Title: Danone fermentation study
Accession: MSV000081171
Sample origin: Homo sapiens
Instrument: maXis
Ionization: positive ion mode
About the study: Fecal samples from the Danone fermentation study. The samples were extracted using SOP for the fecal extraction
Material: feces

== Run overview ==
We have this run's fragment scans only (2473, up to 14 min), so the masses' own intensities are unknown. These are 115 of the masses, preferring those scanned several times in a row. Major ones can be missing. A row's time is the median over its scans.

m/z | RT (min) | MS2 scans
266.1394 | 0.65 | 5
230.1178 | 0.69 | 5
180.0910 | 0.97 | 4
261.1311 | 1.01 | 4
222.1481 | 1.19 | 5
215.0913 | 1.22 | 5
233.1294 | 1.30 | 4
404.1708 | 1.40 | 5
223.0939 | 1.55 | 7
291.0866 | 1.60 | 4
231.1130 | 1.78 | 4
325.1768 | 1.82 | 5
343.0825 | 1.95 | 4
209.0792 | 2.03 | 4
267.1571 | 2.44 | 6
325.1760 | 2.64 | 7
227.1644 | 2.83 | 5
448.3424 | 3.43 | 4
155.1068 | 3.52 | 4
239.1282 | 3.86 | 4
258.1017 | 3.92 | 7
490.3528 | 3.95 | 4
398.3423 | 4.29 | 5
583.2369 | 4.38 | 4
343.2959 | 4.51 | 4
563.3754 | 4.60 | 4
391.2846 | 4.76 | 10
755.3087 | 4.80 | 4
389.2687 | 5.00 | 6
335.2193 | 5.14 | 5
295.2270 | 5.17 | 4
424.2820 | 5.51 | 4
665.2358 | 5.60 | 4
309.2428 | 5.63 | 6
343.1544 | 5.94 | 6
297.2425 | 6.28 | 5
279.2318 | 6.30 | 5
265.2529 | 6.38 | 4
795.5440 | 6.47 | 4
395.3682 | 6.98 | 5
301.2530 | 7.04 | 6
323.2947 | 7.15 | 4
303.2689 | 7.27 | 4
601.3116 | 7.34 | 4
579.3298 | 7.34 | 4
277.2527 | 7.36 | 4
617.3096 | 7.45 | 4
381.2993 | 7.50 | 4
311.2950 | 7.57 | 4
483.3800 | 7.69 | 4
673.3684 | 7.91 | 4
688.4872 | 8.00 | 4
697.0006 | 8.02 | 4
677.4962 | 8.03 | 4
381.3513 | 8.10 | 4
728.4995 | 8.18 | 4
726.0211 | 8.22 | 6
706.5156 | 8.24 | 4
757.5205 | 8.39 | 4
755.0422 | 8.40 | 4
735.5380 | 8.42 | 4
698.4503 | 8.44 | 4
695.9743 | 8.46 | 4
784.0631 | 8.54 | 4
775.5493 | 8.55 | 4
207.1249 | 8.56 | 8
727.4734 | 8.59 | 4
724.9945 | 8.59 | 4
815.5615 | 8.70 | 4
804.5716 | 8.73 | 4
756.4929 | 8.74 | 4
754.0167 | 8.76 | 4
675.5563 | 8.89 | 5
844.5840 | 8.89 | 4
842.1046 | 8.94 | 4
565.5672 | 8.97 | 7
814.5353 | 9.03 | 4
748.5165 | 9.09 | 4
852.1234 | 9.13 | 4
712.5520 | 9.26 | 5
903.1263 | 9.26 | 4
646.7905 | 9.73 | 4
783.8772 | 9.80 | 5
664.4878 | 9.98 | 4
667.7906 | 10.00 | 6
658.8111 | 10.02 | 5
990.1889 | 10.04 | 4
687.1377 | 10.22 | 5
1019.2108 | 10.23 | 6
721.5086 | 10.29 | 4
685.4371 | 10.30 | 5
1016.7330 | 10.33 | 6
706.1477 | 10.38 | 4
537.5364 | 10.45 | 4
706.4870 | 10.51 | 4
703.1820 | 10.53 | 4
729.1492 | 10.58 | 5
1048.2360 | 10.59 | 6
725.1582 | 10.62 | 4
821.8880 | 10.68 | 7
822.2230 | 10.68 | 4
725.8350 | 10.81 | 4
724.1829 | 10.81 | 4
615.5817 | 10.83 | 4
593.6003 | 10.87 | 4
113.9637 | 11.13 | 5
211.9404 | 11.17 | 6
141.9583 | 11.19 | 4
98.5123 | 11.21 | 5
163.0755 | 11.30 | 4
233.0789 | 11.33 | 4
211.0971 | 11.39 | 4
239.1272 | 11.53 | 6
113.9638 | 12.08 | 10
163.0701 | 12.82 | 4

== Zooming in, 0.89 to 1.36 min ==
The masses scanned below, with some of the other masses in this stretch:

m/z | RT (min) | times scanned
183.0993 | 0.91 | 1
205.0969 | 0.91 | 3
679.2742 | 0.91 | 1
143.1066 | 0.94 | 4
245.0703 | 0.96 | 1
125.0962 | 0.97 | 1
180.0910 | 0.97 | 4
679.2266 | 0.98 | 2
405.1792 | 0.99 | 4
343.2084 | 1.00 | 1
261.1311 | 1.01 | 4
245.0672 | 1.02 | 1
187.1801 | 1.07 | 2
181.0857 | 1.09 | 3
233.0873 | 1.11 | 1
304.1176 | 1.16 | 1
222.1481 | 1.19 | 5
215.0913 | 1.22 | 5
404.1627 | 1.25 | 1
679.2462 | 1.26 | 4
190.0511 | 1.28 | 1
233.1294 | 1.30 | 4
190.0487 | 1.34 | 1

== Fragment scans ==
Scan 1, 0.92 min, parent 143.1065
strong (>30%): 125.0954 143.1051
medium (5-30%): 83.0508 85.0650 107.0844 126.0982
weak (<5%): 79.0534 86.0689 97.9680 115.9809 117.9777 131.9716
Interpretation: Mass differences fit H2O to 125.0954, 2 H2O to 107.0844. Low-mass fragments fit 85.0650 C5H9O+. Candidate ion formulas, none certain: C8H15O2+, score 0.31. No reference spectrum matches.

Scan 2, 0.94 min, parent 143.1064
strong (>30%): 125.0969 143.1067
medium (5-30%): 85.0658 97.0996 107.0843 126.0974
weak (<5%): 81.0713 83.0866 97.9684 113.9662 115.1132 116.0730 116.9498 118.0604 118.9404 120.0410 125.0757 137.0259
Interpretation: Likely formula C8H14O2 ([M+H]+, ion C8H15O2+). A better scan would help confirm this.
Peaks:
  143.1067: C8H15O2+ (precursor)
  125.0969: C8H13O+ loss of H2O
  85.0658: C5H9O+ loss of C3H6O
  83.0866: C6H11+ loss of C2H4O2

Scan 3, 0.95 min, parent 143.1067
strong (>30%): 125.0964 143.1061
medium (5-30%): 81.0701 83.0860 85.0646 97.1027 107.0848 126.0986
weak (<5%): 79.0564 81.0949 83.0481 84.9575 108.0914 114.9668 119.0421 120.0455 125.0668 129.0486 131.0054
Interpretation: Likely formula C8H14O2 ([M+H]+, ion C8H15O2+). A better scan would help confirm this.
Peaks:
  143.1061: C8H15O2+ (precursor)
  125.0964: C8H13O+ loss of H2O
  107.0848: C8H11+ loss of 2 H2O
  85.0646: C5H9O+ loss of C3H6O
  83.0860: C6H11+ loss of C2H4O2
  81.0701: C6H9+ loss of C2H6O2

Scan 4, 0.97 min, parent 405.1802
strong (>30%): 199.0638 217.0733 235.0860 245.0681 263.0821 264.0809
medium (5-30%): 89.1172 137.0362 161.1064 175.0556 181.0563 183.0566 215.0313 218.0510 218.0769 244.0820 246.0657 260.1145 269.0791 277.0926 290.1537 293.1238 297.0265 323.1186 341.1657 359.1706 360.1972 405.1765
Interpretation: Ion formula probably C24H25N2O4+. A better scan would help confirm this.
Peaks:
  405.1765: C24H25N2O4+ (precursor)
  341.1657: C23H21N2O+ loss of CH2O2 + H2O
  323.1186: C22H15N2O+
  290.1537: C20H20NO+ loss of C4H5NO3
  263.0821: C16H11N2O2+ loss of C8H14O2
  245.0681: C13H11NO4+•
  235.0860: C15H11N2O+ loss of C9H14O3
  217.0733: C12H11NO3+•
  199.0638: C12H9NO2+•

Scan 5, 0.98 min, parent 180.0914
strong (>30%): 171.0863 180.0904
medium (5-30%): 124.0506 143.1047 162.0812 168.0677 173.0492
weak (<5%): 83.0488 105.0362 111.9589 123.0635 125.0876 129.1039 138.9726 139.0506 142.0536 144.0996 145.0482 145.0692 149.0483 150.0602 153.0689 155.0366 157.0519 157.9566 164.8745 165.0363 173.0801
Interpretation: Formula: undetermined. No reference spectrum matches.

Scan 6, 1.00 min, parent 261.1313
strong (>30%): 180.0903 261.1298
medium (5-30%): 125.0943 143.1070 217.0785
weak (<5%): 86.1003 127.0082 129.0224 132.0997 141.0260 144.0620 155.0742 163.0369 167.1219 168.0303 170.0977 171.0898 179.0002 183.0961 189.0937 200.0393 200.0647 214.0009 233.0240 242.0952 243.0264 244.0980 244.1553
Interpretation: Ion formula probably C10H22NaO6+. Another ion of the same compound would help confirm this.

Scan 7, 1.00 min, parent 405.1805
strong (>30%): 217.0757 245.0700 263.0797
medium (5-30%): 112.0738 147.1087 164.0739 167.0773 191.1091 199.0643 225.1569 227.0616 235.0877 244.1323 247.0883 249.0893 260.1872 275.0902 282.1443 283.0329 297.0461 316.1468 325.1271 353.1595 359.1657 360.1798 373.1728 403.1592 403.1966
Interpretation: Ion formula probably C24H25N2O4+.

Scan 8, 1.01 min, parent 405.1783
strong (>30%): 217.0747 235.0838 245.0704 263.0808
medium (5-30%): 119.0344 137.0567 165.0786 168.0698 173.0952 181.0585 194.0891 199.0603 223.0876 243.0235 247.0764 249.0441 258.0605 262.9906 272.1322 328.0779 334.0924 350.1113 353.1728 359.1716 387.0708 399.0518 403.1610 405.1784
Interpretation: Ion formula probably C22H26N2NaO4+.
Peaks:
  405.1784: C22H26N2NaO4+ (precursor)
  263.0808: C16H11N2O2+
  235.0838: C13H12N2NaO+ loss of C9H14O3
  223.0876: C14H11N2O+ loss of C8H15NaO3
  217.0747: C13H10N2Na+ loss of C9H16O4
  199.0603: C10H10NNaO2+•
  181.0585: C6H10N2NaO3+
  165.0786: C9H11NO2+•
  119.0344: C4H7O4+

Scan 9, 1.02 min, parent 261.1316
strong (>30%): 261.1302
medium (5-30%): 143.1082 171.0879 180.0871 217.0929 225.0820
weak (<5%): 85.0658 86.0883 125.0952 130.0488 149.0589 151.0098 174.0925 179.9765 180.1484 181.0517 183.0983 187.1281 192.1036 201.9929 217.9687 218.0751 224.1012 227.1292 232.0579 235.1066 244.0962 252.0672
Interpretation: Low-mass fragments fit 171.0879 C6H11N4O2+. Formula: undetermined. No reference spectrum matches.

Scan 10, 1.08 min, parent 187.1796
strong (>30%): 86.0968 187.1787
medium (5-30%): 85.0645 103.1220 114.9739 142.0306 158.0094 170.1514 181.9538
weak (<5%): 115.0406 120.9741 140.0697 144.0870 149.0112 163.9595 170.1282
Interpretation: Low-mass fragments fit 86.0968 C5H12N+, 85.0645 C5H9O+. Formula: undetermined. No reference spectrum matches.

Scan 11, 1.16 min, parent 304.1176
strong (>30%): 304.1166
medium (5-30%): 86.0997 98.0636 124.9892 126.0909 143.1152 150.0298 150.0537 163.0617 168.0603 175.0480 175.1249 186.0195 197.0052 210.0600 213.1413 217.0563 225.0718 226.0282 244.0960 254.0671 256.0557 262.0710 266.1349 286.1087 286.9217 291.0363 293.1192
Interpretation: Mass differences fit C3H6 to 262.0710, C2H4O2 to 244.0960. Formula: undetermined. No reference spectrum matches.

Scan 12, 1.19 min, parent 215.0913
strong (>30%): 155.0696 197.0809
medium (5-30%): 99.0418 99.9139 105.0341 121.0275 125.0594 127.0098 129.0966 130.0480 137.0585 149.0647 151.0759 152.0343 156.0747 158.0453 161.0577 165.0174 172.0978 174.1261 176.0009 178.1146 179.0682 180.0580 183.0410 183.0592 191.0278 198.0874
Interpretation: Ion formula C10H15O5+; adduct and structure open.
Peaks:
  197.0809: C10H13O4+ loss of H2O
  155.0696: C8H11O3+ loss of C2H4O2
  151.0759: C9H11O2+ loss of CH2O2 + H2O
  125.0594: C7H9O2+ loss of C3H6O3
  121.0275: C7H5O2+
  105.0341: C7H5O+

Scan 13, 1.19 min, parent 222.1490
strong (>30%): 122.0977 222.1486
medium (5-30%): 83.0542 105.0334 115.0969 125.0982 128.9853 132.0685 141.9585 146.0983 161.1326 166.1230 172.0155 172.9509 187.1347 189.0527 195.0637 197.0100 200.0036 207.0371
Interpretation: Ion formula probably C13H20NO2+.

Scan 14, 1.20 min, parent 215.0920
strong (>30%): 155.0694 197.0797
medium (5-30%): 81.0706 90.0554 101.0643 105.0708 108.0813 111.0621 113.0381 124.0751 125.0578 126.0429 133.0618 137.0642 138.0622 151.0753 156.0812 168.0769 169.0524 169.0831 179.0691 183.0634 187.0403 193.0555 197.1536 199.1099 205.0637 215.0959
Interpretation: Ion formula C10H15O5+; adduct and structure open. A better scan would help confirm this.

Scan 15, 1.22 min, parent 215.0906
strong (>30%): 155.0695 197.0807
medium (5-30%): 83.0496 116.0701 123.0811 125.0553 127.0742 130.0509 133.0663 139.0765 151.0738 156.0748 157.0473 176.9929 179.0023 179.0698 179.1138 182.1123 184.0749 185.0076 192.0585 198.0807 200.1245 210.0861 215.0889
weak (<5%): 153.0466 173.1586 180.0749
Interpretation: Ion formula C10H15O5+; adduct and structure open. A better scan would help confirm this.
Peaks:
  197.0807: C10H13O4+ loss of H2O
  179.0698: C10H11O3+ loss of 2 H2O
  155.0695: C8H11O3+ loss of C2H4O2
  123.0811: C8H11O+ loss of C2H4O4
  83.0496: C5H7O+ loss of C5H8O4

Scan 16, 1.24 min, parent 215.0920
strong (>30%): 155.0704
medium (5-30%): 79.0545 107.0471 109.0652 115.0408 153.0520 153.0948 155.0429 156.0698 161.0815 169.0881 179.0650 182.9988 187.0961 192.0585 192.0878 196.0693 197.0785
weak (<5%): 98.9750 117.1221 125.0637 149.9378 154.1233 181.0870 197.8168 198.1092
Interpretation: Ion formula C10H15O5+; adduct and structure open. A better scan would help confirm this.
Peaks:
  187.0961: C9H15O4+ loss of CO
  161.0815: C7H13O4+ loss of C3H2O
  155.0704: C8H11O3+ loss of C2H4O2
  109.0652: C7H9O+ loss of C3H6O4
  79.0545: C6H7+ loss of C4H8O5

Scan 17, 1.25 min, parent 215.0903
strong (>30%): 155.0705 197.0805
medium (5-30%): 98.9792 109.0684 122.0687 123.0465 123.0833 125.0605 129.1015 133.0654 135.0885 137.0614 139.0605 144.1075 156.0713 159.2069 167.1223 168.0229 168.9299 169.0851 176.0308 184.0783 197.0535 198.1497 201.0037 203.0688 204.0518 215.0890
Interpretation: Mass differences fit H2O to 197.0805, CH2O2 to 169.0851. Low-mass fragments fit 155.0705 C8H11O3+. Candidate ion formulas, none certain: C4H16N4O4P+, score 0.44. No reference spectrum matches.

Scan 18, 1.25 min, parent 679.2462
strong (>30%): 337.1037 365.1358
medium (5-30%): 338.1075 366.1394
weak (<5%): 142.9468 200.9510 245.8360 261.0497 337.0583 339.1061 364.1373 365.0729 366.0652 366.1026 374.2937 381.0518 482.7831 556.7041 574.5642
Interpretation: Ion formula probably C35H35N8O5S+. A better scan would help confirm this.
Structure candidates for C35H34N8O5S [M+H]+, most likely first:
  [C-]#[N+]C(=Cc1cc2c(s1)-c1ccc(N(C)CCOC(=O)NCc3ccc(COc4nc(N)nc5nc[nH]c45)cc3)cc1C2(C)C)C(=O)OC 20%
  COC(=O)C(C#N)=Cc1cc2c(s1)-c1ccc(N(C)CCOC(=O)NCc3ccc(COc4nc(N)nc5nc[nH]c45)cc3)cc1C2(C)C 9%
  something else 71%

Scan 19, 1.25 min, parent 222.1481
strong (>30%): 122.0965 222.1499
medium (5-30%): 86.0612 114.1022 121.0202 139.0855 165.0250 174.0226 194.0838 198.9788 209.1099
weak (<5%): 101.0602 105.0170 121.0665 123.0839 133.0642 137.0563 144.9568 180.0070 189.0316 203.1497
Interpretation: Ion formula probably C13H20NO2+. A better scan would help confirm this.

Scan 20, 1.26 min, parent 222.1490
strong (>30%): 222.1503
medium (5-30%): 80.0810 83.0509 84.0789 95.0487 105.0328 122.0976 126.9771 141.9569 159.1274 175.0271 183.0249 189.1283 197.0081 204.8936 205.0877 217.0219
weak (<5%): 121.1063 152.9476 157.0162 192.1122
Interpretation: Ion formula probably C13H20NO2+.

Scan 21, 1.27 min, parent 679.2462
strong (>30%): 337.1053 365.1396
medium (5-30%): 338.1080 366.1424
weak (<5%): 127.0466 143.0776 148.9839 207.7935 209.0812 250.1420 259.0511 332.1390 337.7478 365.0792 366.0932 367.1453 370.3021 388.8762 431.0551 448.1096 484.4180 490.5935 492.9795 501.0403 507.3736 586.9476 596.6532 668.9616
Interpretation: Ion formula probably C35H35N8O5S+. A better scan would help confirm this.
Structure candidates for C35H34N8O5S [M+H]+, most likely first:
  [C-]#[N+]C(=Cc1cc2c(s1)-c1ccc(N(C)CCOC(=O)NCc3ccc(COc4nc(N)nc5nc[nH]c45)cc3)cc1C2(C)C)C(=O)OC 20%
  COC(=O)C(C#N)=Cc1cc2c(s1)-c1ccc(N(C)CCOC(=O)NCc3ccc(COc4nc(N)nc5nc[nH]c45)cc3)cc1C2(C)C 9%
  something else 71%

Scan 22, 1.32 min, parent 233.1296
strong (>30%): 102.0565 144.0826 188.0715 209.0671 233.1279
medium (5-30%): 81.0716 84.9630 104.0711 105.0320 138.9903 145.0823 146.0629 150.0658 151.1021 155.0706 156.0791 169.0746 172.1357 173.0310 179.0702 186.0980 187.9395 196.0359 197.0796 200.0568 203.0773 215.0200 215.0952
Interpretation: Mass differences fit C2H7N to 188.0715. Formula: undetermined. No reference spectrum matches.

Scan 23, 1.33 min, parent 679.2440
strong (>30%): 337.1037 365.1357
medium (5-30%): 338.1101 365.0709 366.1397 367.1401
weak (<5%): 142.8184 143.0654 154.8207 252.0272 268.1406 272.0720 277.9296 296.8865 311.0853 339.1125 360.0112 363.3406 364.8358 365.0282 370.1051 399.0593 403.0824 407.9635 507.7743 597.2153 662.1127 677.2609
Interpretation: Ion formula probably C35H35N8O5S+. A better scan would help confirm this.
Structure candidates for C35H34N8O5S [M+H]+, most likely first:
  [C-]#[N+]C(=Cc1cc2c(s1)-c1ccc(N(C)CCOC(=O)NCc3ccc(COc4nc(N)nc5nc[nH]c45)cc3)cc1C2(C)C)C(=O)OC 19%
  COC(=O)C(C#N)=Cc1cc2c(s1)-c1ccc(N(C)CCOC(=O)NCc3ccc(COc4nc(N)nc5nc[nH]c45)cc3)cc1C2(C)C 11%
  something else 70%
Peaks:
  338.1101: C27H14+•

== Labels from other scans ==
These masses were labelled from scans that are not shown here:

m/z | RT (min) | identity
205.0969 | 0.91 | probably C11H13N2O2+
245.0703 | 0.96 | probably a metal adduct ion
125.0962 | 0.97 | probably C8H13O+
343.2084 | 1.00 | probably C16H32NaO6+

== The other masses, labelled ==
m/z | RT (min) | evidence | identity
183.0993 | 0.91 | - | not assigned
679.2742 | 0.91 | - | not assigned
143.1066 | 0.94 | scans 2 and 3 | probably C8H14O2 [M+H]+
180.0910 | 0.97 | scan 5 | not assigned
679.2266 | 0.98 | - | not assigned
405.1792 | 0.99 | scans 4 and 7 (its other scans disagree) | tentatively C24H25N2O4+
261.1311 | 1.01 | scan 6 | tentatively C10H22NaO6+
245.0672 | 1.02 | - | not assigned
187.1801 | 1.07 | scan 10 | not assigned
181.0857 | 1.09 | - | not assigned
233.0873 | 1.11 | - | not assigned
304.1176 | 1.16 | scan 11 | not assigned
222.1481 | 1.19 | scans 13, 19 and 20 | tentatively C13H20NO2+
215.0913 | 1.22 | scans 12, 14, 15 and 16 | C10H15O5+
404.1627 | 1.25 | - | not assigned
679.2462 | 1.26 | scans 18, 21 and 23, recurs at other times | tentatively C35H35N8O5S+ (perhaps background, or a peak's tail)
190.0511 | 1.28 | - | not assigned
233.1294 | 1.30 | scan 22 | not assigned
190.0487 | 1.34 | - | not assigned